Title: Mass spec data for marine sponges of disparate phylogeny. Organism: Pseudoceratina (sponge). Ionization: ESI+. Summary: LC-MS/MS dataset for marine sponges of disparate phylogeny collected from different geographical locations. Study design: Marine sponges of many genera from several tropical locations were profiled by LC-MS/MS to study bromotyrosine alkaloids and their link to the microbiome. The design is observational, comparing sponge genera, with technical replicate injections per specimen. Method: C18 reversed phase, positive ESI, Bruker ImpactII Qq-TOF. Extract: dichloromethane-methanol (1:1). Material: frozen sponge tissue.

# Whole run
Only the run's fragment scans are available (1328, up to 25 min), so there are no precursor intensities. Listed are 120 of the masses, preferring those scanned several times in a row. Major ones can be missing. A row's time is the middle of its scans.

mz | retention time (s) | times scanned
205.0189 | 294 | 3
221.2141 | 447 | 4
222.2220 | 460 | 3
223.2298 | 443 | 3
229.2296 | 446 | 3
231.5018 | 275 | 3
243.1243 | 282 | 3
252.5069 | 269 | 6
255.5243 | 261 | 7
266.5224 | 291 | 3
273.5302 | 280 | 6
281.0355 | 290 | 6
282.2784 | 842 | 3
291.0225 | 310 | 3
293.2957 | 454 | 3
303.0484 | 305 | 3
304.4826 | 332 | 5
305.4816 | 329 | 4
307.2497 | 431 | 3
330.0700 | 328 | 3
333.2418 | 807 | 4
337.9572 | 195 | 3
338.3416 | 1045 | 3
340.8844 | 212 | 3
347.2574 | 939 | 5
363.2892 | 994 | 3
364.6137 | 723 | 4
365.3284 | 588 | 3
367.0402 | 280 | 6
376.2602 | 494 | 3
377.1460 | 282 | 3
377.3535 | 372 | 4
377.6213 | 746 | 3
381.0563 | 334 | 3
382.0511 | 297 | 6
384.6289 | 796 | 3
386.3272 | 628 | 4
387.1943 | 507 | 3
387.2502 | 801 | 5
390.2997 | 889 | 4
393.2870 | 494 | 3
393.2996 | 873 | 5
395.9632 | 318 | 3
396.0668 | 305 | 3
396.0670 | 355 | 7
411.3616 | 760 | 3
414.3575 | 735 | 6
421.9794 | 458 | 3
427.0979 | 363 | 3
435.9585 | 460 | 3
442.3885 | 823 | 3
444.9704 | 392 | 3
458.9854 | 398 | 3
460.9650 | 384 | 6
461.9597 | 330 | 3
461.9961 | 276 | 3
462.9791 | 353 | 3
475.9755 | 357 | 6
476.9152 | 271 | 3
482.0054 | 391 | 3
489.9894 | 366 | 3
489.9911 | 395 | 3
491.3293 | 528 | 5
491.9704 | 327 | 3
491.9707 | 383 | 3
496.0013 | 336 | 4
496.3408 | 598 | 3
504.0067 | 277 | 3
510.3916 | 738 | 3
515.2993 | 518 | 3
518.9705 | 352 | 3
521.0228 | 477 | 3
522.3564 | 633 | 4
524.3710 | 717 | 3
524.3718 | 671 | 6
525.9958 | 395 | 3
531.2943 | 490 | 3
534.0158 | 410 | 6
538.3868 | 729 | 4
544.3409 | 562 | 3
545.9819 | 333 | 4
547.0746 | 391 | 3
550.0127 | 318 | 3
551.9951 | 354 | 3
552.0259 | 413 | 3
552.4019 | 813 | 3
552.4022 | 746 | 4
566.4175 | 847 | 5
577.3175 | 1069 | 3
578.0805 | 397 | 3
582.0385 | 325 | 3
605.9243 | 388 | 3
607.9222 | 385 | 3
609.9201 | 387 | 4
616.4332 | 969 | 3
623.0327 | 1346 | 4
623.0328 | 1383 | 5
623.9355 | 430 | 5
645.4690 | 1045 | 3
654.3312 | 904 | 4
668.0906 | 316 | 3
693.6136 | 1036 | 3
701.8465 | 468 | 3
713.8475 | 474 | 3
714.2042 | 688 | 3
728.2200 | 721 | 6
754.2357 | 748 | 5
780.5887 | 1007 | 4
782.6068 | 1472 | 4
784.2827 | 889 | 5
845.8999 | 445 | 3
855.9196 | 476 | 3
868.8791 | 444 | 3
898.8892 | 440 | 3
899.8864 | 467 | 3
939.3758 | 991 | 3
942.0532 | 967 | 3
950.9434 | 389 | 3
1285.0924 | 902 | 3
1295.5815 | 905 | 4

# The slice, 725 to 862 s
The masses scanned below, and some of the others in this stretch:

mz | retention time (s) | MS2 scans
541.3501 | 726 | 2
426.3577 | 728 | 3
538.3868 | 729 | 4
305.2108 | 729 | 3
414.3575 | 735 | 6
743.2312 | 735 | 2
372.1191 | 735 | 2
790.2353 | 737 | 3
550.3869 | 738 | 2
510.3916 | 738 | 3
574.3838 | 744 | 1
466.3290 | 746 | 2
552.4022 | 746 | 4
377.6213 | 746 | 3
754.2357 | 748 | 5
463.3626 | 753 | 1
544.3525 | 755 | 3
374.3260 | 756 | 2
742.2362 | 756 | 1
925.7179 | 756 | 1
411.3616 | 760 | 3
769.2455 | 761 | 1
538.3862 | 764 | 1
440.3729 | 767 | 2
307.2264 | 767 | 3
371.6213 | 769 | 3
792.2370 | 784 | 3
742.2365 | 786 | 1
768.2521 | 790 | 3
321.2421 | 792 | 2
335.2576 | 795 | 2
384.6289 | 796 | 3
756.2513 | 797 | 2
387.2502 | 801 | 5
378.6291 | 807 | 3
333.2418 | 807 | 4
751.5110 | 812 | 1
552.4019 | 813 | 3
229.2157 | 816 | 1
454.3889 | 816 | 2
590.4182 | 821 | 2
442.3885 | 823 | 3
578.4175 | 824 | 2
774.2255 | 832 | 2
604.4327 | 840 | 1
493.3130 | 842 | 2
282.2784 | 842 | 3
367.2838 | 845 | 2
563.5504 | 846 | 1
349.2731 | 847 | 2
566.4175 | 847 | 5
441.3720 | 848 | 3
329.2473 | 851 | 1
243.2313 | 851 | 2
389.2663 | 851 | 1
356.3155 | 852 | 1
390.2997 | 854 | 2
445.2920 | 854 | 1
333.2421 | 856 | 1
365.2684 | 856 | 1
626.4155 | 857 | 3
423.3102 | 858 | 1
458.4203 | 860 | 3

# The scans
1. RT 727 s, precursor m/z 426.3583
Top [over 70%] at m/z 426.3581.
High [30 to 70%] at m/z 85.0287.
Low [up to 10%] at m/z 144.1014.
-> Composition C25H48NO4+; not identified further.
Peak assignments: 85.0287 C4H5O2+ | 144.1014 C7H14NO2+ | 426.3581 C25H48NO4+ precursor

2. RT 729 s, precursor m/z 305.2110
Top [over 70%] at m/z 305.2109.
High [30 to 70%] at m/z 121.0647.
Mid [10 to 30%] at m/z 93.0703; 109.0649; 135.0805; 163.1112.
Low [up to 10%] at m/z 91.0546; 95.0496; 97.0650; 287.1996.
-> Composition C19H29O3+; not identified further.
Peak assignments: 91.0546 C7H7+ | 93.0703 C7H9+ | 95.0496 C6H7O+ | 97.0650 C6H9O+ | 109.0649 C7H9O+ (C12H20O2 lost) | 121.0647 C8H9O+ (C11H20O2 lost) | 135.0805 C9H11O+ (C10H18O2 lost) | 163.1112 C11H15O+ (C8H14O2 lost) | 287.1996 C19H27O2+ (H2O lost) | 305.2109 C19H29O3+ precursor

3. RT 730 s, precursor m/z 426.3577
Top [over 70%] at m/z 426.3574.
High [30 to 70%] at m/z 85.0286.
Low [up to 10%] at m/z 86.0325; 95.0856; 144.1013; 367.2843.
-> Lipid: CAR 18:1 (C25H47NO4, [M+H]+).
Peak assignments: 85.0286 C4H5O2+ | 144.1013 C7H14NO2+ | 426.3574 C25H48NO4+ precursor

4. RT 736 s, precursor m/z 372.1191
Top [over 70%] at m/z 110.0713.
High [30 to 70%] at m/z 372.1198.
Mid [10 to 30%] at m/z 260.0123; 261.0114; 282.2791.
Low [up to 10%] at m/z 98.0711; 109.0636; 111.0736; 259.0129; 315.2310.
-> Tentative formulas, best first: C18H18N3O6+ 0.37.

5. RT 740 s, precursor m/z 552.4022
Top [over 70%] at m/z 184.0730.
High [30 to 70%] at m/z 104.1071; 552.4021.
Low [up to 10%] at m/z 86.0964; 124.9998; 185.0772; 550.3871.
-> lysophosphatidylcholine; LPC 20:0; C28H58NO7P; [M+H]+.
Peak assignments: 86.0964 C5H12N+ | 104.1071 C5H14NO+ | 124.9998 C2H6O4P+ | 184.0730 C5H15NO4P+ | 552.4021 C28H59NO7P+ precursor

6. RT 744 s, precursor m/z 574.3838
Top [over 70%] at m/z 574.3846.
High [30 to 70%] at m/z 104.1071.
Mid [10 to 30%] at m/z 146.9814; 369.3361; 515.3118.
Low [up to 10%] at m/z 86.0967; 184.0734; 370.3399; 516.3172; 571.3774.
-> Comes out with scan 5, and together they fit one molecule, C28H58NO7P, as [M+H]+ there and [M+Na]+ here. That would make the ion C28H58NNaO7P+.
Peak assignments: 86.0967 C5H12N+ | 104.1071 C5H14NO+ | 146.9814 C2H5NaO4P+ | 369.3361 C23H45O3+ | 515.3118 C25H49NaO7P+ (C3H9N lost) | 574.3846 C28H58NNaO7P+ precursor

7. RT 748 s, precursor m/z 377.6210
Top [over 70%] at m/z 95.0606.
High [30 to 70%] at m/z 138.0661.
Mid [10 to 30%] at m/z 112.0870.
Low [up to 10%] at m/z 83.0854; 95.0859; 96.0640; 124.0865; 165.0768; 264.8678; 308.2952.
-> Small ions: 95.0859 C7H11+, 95.0606 C5H7N2+.

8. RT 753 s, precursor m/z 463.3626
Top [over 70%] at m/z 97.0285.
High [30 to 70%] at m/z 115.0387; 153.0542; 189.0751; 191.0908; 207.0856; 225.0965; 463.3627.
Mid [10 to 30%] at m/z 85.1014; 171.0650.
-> Ion C25H51O7+, likely [M+H]+ of C25H50O7; structure open.
Peak assignments: 85.1014 C6H13+ | 97.0285 C5H5O2+ | 115.0387 C5H7O3+ | 153.0542 C8H9O3+ | 171.0650 C8H11O4+ | 189.0751 C8H13O5+ | 191.0908 C8H15O5+ | 207.0856 C8H15O6+ | 225.0965 C8H17O7+ | 463.3627 C25H51O7+ precursor
Candidates for C25H50O7 [M+H]+, with the chance of each: sacrotride A, CCCCCCC(C)CCCCCCCCCOCC(O)COC1C(O)C(O)C(O)C1O, p=0.26 | CC(C)CCCCCCCCCCCCCCOCC(O)COC1C(O)C(O)C(O)C1O, p=0.13 | other, p=0.61

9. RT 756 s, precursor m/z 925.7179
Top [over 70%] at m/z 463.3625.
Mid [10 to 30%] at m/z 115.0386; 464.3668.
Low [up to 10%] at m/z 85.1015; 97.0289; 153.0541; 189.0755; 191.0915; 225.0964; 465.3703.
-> Appears at about the same time as scan 8, and the two masses fit one molecule, C25H50O7, as [M+H]+ there and [2M+H]+ here. The ion is then C50H101O14+.
Peak assignments: 85.1015 C6H13+ | 97.0289 C5H5O2+ | 115.0386 C5H7O3+ | 153.0541 C8H9O3+ | 189.0755 C8H13O5+ | 191.0915 C8H15O5+ | 225.0964 C8H17O7+ | 463.3625 C25H51O7+

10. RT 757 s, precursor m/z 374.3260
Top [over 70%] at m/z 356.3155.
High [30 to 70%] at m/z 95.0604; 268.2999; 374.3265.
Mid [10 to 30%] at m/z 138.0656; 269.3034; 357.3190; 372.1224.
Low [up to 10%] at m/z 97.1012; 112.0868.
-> Ion C21H44NO4+, likely [M+H]+ of C21H43NO4; structure open.
Peak assignments: 97.1012 C7H13+ | 268.2999 C18H38N+ (C3H6O4 lost) | 356.3155 C21H42NO3+ (H2O lost) | 374.3265 C21H44NO4+ precursor

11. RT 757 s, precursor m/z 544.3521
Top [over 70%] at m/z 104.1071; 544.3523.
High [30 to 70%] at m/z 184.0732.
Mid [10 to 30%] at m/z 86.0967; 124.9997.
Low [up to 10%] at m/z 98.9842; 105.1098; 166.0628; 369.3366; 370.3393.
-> Ion formula probably C27H56KNO5P+. Another ion of the same compound would help confirm this.
Peak assignments: 86.0967 C5H12N+ | 104.1071 C5H14NO+ | 544.3523 C27H56KNO5P+ precursor

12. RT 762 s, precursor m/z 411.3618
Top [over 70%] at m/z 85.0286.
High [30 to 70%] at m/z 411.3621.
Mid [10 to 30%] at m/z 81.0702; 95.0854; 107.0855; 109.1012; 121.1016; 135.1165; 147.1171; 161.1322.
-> Small ions: 147.1171 C11H15+, 121.1016 C9H13+, 109.1012 C8H13+, 85.0286 C4H5O2+, 81.0702 C6H9+. Tentative formulas, best first: C24H47N2O3+ 0.10.

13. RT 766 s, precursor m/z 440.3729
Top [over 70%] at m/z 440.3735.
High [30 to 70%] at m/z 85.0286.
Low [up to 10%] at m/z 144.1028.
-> Ion formula probably C26H50NO4+.
Peak assignments: 85.0286 C4H5O2+ | 144.1028 C7H14NO2+ | 440.3735 C26H50NO4+ precursor

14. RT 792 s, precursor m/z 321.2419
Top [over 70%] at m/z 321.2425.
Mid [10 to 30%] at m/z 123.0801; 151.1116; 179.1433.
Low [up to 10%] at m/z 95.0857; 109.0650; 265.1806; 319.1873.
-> Composition C20H33O3+; not identified further.
Peak assignments: 95.0857 C7H11+ | 109.0650 C7H9O+ | 123.0801 C8H11O+ (C12H22O2 lost) | 151.1116 C10H15O+ (C10H18O2 lost) | 179.1433 C12H19O+ (C8H14O2 lost) | 265.1806 C16H25O3+ (C4H8 lost) | 321.2425 C20H33O3+ precursor

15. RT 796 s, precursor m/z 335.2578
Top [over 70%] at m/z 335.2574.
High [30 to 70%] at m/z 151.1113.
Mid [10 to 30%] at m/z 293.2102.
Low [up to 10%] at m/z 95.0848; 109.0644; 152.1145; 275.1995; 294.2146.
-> Ion formula probably C21H35O3+.
Peak assignments: 95.0848 C7H11+ | 109.0644 C7H9O+ | 151.1113 C10H15O+ (C11H20O2 lost) | 275.1995 C18H27O2+ (C3H8O lost) | 293.2102 C18H29O3+ (C3H6 lost) | 335.2574 C21H35O3+ precursor

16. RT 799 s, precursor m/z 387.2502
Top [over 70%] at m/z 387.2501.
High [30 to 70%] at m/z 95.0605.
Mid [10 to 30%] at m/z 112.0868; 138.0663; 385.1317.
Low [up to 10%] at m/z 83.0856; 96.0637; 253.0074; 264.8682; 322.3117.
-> Ion formula probably C22H36NaO4+. Another ion of the same compound would help confirm this.

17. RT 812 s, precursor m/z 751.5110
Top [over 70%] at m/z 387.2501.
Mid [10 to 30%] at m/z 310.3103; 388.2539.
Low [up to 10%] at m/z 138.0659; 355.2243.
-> Ion formula probably C44H72NaO8+.

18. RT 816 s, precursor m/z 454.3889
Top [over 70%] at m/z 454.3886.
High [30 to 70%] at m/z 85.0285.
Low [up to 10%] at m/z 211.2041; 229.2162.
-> Ion formula probably C27H52NO4+. Likely class: Fatty Acyls.
Peak assignments: 85.0285 C4H5O2+ | 211.2041 C14H27O+ | 229.2162 C14H29O2+ | 454.3886 C27H52NO4+ precursor

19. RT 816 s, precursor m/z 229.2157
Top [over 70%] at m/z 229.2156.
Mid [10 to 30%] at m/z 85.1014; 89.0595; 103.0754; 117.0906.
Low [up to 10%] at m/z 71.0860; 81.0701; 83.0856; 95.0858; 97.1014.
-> Ion C14H29O2+, likely [M+H]+ of C14H28O2; structure open.
Peak assignments: 71.0860 C5H11+ (C9H18O2 lost) | 81.0701 C6H9+ | 83.0856 C6H11+ (C8H18O2 lost) | 85.1014 C6H13+ (C8H16O2 lost) | 95.0858 C7H11+ | 97.1014 C7H13+ (C7H16O2 lost) | 103.0754 C5H11O2+ (C9H18 lost) | 117.0906 C6H13O2+ (C8H16 lost) | 229.2156 C14H29O2+ precursor
Candidates for C14H28O2 [M+H]+, with the chance of each: Ethyl dodecanoate, CCCCCCCCCCCC(=O)OCC, p=0.08 | Myristic acid, CCCCCCCCCCCCCC(=O)O, p=0.07 | other, p=0.85

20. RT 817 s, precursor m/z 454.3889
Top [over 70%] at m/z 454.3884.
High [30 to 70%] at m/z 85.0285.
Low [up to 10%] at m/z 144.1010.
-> Composition C27H52NO4+; not identified further. Likely class: Fatty Acyls.
Peak assignments: 85.0285 C4H5O2+ | 144.1010 C7H14NO2+ | 454.3884 C27H52NO4+ precursor

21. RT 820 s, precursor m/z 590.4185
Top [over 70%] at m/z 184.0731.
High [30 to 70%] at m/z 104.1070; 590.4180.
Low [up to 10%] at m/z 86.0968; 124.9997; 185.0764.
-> LPC 23:2, C31H60NO7P, [M+H]+; lysophosphatidylcholine by its class-specific fragments.
Peak assignments: 86.0968 C5H12N+ | 104.1070 C5H14NO+ | 124.9997 C2H6O4P+ | 184.0731 C5H15NO4P+ | 590.4180 C31H61NO7P+ precursor

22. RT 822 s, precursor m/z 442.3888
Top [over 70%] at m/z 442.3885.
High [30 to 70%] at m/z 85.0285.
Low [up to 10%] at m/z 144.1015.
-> Composition C26H52NO4+; not identified further.
Peak assignments: 85.0285 C4H5O2+ | 144.1015 C7H14NO2+ | 442.3885 C26H52NO4+ precursor

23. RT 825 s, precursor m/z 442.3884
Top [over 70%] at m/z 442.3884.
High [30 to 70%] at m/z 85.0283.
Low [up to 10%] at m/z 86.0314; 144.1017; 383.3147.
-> Composition C26H52NO4+; not identified further.
Peak assignments: 85.0283 C4H5O2+ | 144.1017 C7H14NO2+ | 383.3147 C23H43O4+ (C3H9N lost) | 442.3884 C26H52NO4+ precursor

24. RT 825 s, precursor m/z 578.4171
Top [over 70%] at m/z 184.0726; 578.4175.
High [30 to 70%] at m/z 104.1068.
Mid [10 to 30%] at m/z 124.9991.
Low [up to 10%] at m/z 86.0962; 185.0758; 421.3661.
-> [M+H]+ of LPC 22:1, C30H60NO7P (rule-based lipid annotation). Double-bond position and branching are not determined.
Peak assignments: 86.0962 C5H12N+ | 104.1068 C5H14NO+ | 124.9991 C2H6O4P+ | 184.0726 C5H15NO4P+ | 421.3661 C27H49O3+ | 578.4175 C30H61NO7P+ precursor

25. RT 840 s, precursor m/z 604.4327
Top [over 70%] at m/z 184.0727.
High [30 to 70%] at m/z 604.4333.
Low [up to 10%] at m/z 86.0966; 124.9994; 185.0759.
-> [M+H]+ of PC O-24:2, C32H62NO7P.
Peak assignments: 86.0966 C5H12N+ | 124.9994 C2H6O4P+ | 184.0727 C5H15NO4P+ | 604.4333 C32H63NO7P+ precursor

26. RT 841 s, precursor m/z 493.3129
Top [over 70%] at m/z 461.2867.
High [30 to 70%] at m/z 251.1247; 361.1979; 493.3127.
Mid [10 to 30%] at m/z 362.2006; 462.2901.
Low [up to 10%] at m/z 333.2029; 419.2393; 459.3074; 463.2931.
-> Ion formula probably C26H46NaO7+.
Peak assignments: 251.1247 C12H20NaO4+ | 333.2029 C18H30NaO4+ (C8H16O3 lost) | 361.1979 C19H30NaO5+ (C7H16O2 lost) | 419.2393 C22H36NaO6+ (C4H10O lost) | 461.2867 C25H42NaO6+ (CH4O lost) | 493.3127 C26H46NaO7+ precursor
Candidates for C26H46O7 [M+Na]+, with the chance of each: Gephyronic acid (hemiketal-beta), COC1C(C)C(CC(=O)O)OC(O)(C(C)CC(C)C(O)C2(C)OC2C(C)C=C(C)C)C1(C)C, p=0.06 | Gephyronic acid, COC(C(C)C(O)CC(=O)O)C(C)(C)C(=O)C(C)CC(C)C(O)C1(C)OC1C(C)C=C(C)C, p=0.05 | CCC(OC)C(C)C1CC1C(O)C(C)C=CC=C(C)C1OC(OC)C(OC)C(OC)C1OC, p=0.04 | CCC1OC(=O)C(C)C(=O)C(C)C(C(C)(C)C)C(C)(OC)CC(C)C(=O)C(C)C(O)C1(C)O, p=0.03 | other, p=0.82

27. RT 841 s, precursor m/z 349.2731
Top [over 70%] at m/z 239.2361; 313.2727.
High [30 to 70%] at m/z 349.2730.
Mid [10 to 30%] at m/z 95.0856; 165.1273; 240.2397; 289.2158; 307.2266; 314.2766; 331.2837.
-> Ion formula probably C22H37O3+. Another ion of the same compound would help confirm this.
Peak assignments: 95.0856 C7H11+ | 165.1273 C11H17O+ (C11H20O2 lost) | 239.2361 C16H31O+ (C6H6O2 lost) | 289.2158 C19H29O2+ (C3H8O lost) | 307.2266 C19H31O3+ (C3H6 lost) | 349.2730 C22H37O3+ precursor

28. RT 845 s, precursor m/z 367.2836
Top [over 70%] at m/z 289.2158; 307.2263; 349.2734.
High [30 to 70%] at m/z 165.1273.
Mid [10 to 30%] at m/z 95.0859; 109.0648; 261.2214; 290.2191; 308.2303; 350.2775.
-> Composition C22H39O4+; not identified further.
Peak assignments: 95.0859 C7H11+ | 109.0648 C7H9O+ | 165.1273 C11H17O+ | 261.2214 C18H29O+ (C4H10O3 lost) | 289.2158 C19H29O2+ | 307.2263 C19H31O3+ (C3H8O lost) | 349.2734 C22H37O3+ (H2O lost)

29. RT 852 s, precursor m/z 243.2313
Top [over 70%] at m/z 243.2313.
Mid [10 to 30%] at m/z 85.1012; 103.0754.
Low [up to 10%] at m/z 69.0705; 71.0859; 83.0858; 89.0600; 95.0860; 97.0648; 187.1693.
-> Tentatively the lipid FA 15:0 (C15H30O2, [M+H]+).
Peak assignments: 69.0705 C5H9+ (C10H22O2 lost) | 71.0859 C5H11+ (C10H20O2 lost) | 83.0858 C6H11+ (C9H20O2 lost) | 85.1012 C6H13+ (C9H18O2 lost) | 95.0860 C7H11+ | 97.0648 C6H9O+ | 103.0754 C5H11O2+ (C10H20 lost) | 187.1693 C11H23O2+ (C4H8 lost) | 243.2313 C15H31O2+ precursor

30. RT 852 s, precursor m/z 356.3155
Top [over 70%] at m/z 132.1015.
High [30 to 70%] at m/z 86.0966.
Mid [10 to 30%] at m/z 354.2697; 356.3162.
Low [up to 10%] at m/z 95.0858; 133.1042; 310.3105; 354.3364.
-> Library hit: CCCCCCCCCCCCCCC(=O)NC(CC(C)C)C(=O)O; C21H41NO3; [M+H]+. Chain, branch and double-bond positions are not determined.
Peak assignments: 86.0966 C5H12N+ | 95.0858 C7H11+ | 132.1015 C6H14NO2+ | 310.3105 C20H40NO+ (CH2O2 lost) | 356.3162 C21H42NO3+ precursor

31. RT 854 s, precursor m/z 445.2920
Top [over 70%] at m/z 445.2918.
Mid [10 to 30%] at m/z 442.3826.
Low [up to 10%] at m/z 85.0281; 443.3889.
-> Ion formula probably C27H41O5+. A better scan would help confirm this.

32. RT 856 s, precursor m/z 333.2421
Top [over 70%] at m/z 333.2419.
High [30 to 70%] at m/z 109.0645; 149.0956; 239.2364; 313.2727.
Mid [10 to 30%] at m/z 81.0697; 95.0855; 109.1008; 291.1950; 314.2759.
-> Ion formula probably C21H33O3+.
Peak assignments: 81.0697 C6H9+ | 95.0855 C7H11+ | 109.0645 C7H9O+ | 109.1008 C8H13+ | 149.0956 C10H13O+ (C11H20O2 lost) | 291.1950 C18H27O3+ (C3H6 lost) | 333.2419 C21H33O3+ precursor
Candidates for C21H32O3 [M+H]+, with the chance of each: CC(O)C1(O)CCC2C3CCC4=CC(=O)CCC4(C)C3CCC21C, p=0.10 | other, p=0.90

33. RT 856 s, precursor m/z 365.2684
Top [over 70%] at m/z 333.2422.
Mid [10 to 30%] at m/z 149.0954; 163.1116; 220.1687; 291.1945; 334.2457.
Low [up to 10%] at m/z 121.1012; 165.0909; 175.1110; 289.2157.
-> Ion C22H37O4+, likely [M+H]+ of C22H36O4; structure open.
Peak assignments: 121.1012 C9H13+ | 149.0954 C10H13O+ | 163.1116 C11H15O+ | 165.0909 C10H13O2+ | 175.1110 C12H15O+ (C10H22O3 lost) | 289.2157 C19H29O2+ (C3H8O2 lost) | 291.1945 C18H27O3+ (C4H10O lost) | 333.2422 C21H33O3+ (CH4O lost)
Candidates for C22H36O4 [M+H]+, with the chance of each: COC1(OC)CCC2(C)C3CCC4(C)C(=O)CCC4(O)C3CCC2(C)C1, p=0.16 | dimethyl (5E,8E,11E)-icosa-5,8,11-trienedioate, COC(=O)CCCC=CCC=CCC=CCCCCCCCC(=O)OC, p=0.05 | methyl 18-methoxy-11-oxoicosa-12,14,16-trienoate, CCC(C=CC=CC=CC(=O)CCCCCCCCCC(=O)OC)OC, p=0.03 | other, p=0.76

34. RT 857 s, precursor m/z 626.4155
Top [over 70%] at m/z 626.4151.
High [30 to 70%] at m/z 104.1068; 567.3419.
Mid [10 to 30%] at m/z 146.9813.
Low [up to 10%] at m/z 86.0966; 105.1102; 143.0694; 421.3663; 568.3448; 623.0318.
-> Likely the lipid LPC 24:2 (C32H62NO7P, [M+Na]+).
Peak assignments: 86.0966 C5H12N+ | 104.1068 C5H14NO+ | 146.9813 C2H5NaO4P+ | 567.3419 C29H53NaO7P+ (C3H9N lost) | 626.4151 C32H62NNaO7P+ precursor

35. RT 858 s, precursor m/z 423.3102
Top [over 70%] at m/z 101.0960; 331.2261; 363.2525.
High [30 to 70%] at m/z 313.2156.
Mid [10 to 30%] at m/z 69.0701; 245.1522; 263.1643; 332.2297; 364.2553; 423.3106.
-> Small ions: 69.0701 C5H9+.

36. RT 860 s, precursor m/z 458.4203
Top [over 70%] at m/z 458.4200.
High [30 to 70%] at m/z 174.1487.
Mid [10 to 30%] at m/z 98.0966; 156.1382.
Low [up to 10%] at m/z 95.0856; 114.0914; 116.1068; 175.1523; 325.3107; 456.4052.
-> Ion C27H56NO4+, likely [M+H]+ of C27H55NO4; structure open.
Peak assignments: 95.0856 C7H11+ | 98.0966 C6H12N+ | 114.0914 C6H12NO+ | 116.1068 C6H14NO+ | 156.1382 C9H18NO+ | 174.1487 C9H20NO2+ | 325.3107 C21H41O2+ (C6H15NO2 lost) | 458.4200 C27H56NO4+ precursor
Candidates for C27H55NO4 [M+H]+, with the chance of each: CCCCCCCCCCCCCCCCCC(=O)OC(C)CN(CC(C)O)CC(C)O (in silico), p=0.10 | other, p=0.90

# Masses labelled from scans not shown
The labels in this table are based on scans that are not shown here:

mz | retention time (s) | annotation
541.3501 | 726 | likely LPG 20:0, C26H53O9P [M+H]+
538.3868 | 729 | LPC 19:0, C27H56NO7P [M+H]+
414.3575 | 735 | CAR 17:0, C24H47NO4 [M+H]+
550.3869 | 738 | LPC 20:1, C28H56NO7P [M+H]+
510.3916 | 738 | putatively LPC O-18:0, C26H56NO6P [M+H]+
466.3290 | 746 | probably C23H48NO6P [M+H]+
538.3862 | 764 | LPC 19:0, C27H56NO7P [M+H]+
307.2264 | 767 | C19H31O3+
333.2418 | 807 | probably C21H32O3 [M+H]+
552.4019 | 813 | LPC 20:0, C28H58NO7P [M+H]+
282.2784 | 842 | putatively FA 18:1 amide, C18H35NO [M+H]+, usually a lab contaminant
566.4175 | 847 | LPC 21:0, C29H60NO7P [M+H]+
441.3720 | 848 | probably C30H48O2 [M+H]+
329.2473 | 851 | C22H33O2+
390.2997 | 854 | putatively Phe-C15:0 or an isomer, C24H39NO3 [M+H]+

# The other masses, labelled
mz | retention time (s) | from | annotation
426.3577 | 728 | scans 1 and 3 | CAR 18:1, C25H47NO4 [M+H]+
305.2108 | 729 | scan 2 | C19H29O3+
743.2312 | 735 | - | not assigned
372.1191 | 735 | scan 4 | not assigned
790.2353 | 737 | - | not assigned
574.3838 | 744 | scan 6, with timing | probably [M+Na]+ of the molecule that gives 552.4022 (LPC 20:0)
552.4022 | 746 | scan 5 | LPC 20:0, C28H58NO7P [M+H]+
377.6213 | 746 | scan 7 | not assigned
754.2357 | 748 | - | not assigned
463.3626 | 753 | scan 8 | probably C25H50O7 [M+H]+
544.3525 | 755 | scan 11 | tentatively C27H56KNO5P+
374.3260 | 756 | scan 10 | probably C21H43NO4 [M+H]+
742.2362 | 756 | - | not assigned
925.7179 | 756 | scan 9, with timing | probably [2M+H]+ of the molecule that gives 463.3626 (C25H50O7)
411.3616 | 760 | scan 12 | not assigned
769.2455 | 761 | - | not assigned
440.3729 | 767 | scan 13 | tentatively C26H50NO4+
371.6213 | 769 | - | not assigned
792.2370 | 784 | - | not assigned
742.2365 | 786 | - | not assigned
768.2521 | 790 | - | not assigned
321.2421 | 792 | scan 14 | C20H33O3+
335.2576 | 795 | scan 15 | tentatively C21H35O3+
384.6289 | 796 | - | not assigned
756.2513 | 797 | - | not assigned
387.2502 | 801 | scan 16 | tentatively C22H36NaO4+
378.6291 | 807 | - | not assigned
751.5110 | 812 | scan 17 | tentatively C44H72NaO8+
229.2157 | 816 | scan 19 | probably C14H28O2 [M+H]+
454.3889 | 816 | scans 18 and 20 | tentatively C27H52NO4+
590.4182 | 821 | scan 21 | LPC 23:2, C31H60NO7P [M+H]+
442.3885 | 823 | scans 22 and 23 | C26H52NO4+
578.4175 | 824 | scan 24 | LPC 22:1, C30H60NO7P [M+H]+
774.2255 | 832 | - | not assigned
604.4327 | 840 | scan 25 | PC O-24:2, C32H62NO7P [M+H]+
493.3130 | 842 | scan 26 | tentatively C26H46NaO7+
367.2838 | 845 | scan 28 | C22H39O4+
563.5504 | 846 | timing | probably [2M+H]+ of the molecule that gives 282.2784 (putatively FA 18:1 amide), usually a lab contaminant
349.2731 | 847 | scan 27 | tentatively C22H37O3+
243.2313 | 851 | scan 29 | tentatively FA 15:0, C15H30O2 [M+H]+
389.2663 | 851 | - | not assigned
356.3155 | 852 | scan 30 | putatively CCCCCCCCCCCCCCC(=O)NC(CC(C)C)C(=O)O or an isomer, C21H41NO3 [M+H]+
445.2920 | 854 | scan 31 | tentatively C27H41O5+
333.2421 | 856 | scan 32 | tentatively C21H33O3+
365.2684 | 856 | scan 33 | probably C22H36O4 [M+H]+
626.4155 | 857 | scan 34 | likely LPC 24:2, C32H62NO7P [M+Na]+
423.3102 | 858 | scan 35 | not assigned
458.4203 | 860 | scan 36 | probably C27H55NO4 [M+H]+

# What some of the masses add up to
- At 746 s, 2 masses probably come from one molecule, LPC 20:0 (C28H58NO7P): 552.4022 [M+H]+ and 574.3838 [M+Na]+.
- At 753 s, 2 masses probably come from one molecule, C25H50O7: 463.3626 [M+H]+ and 925.7179 [2M+H]+.
- At 842 s, 2 masses probably come from one molecule, putatively FA 18:1 amide (C18H35NO), usually a lab contaminant: 282.2784 [M+H]+ and 563.5504 [2M+H]+.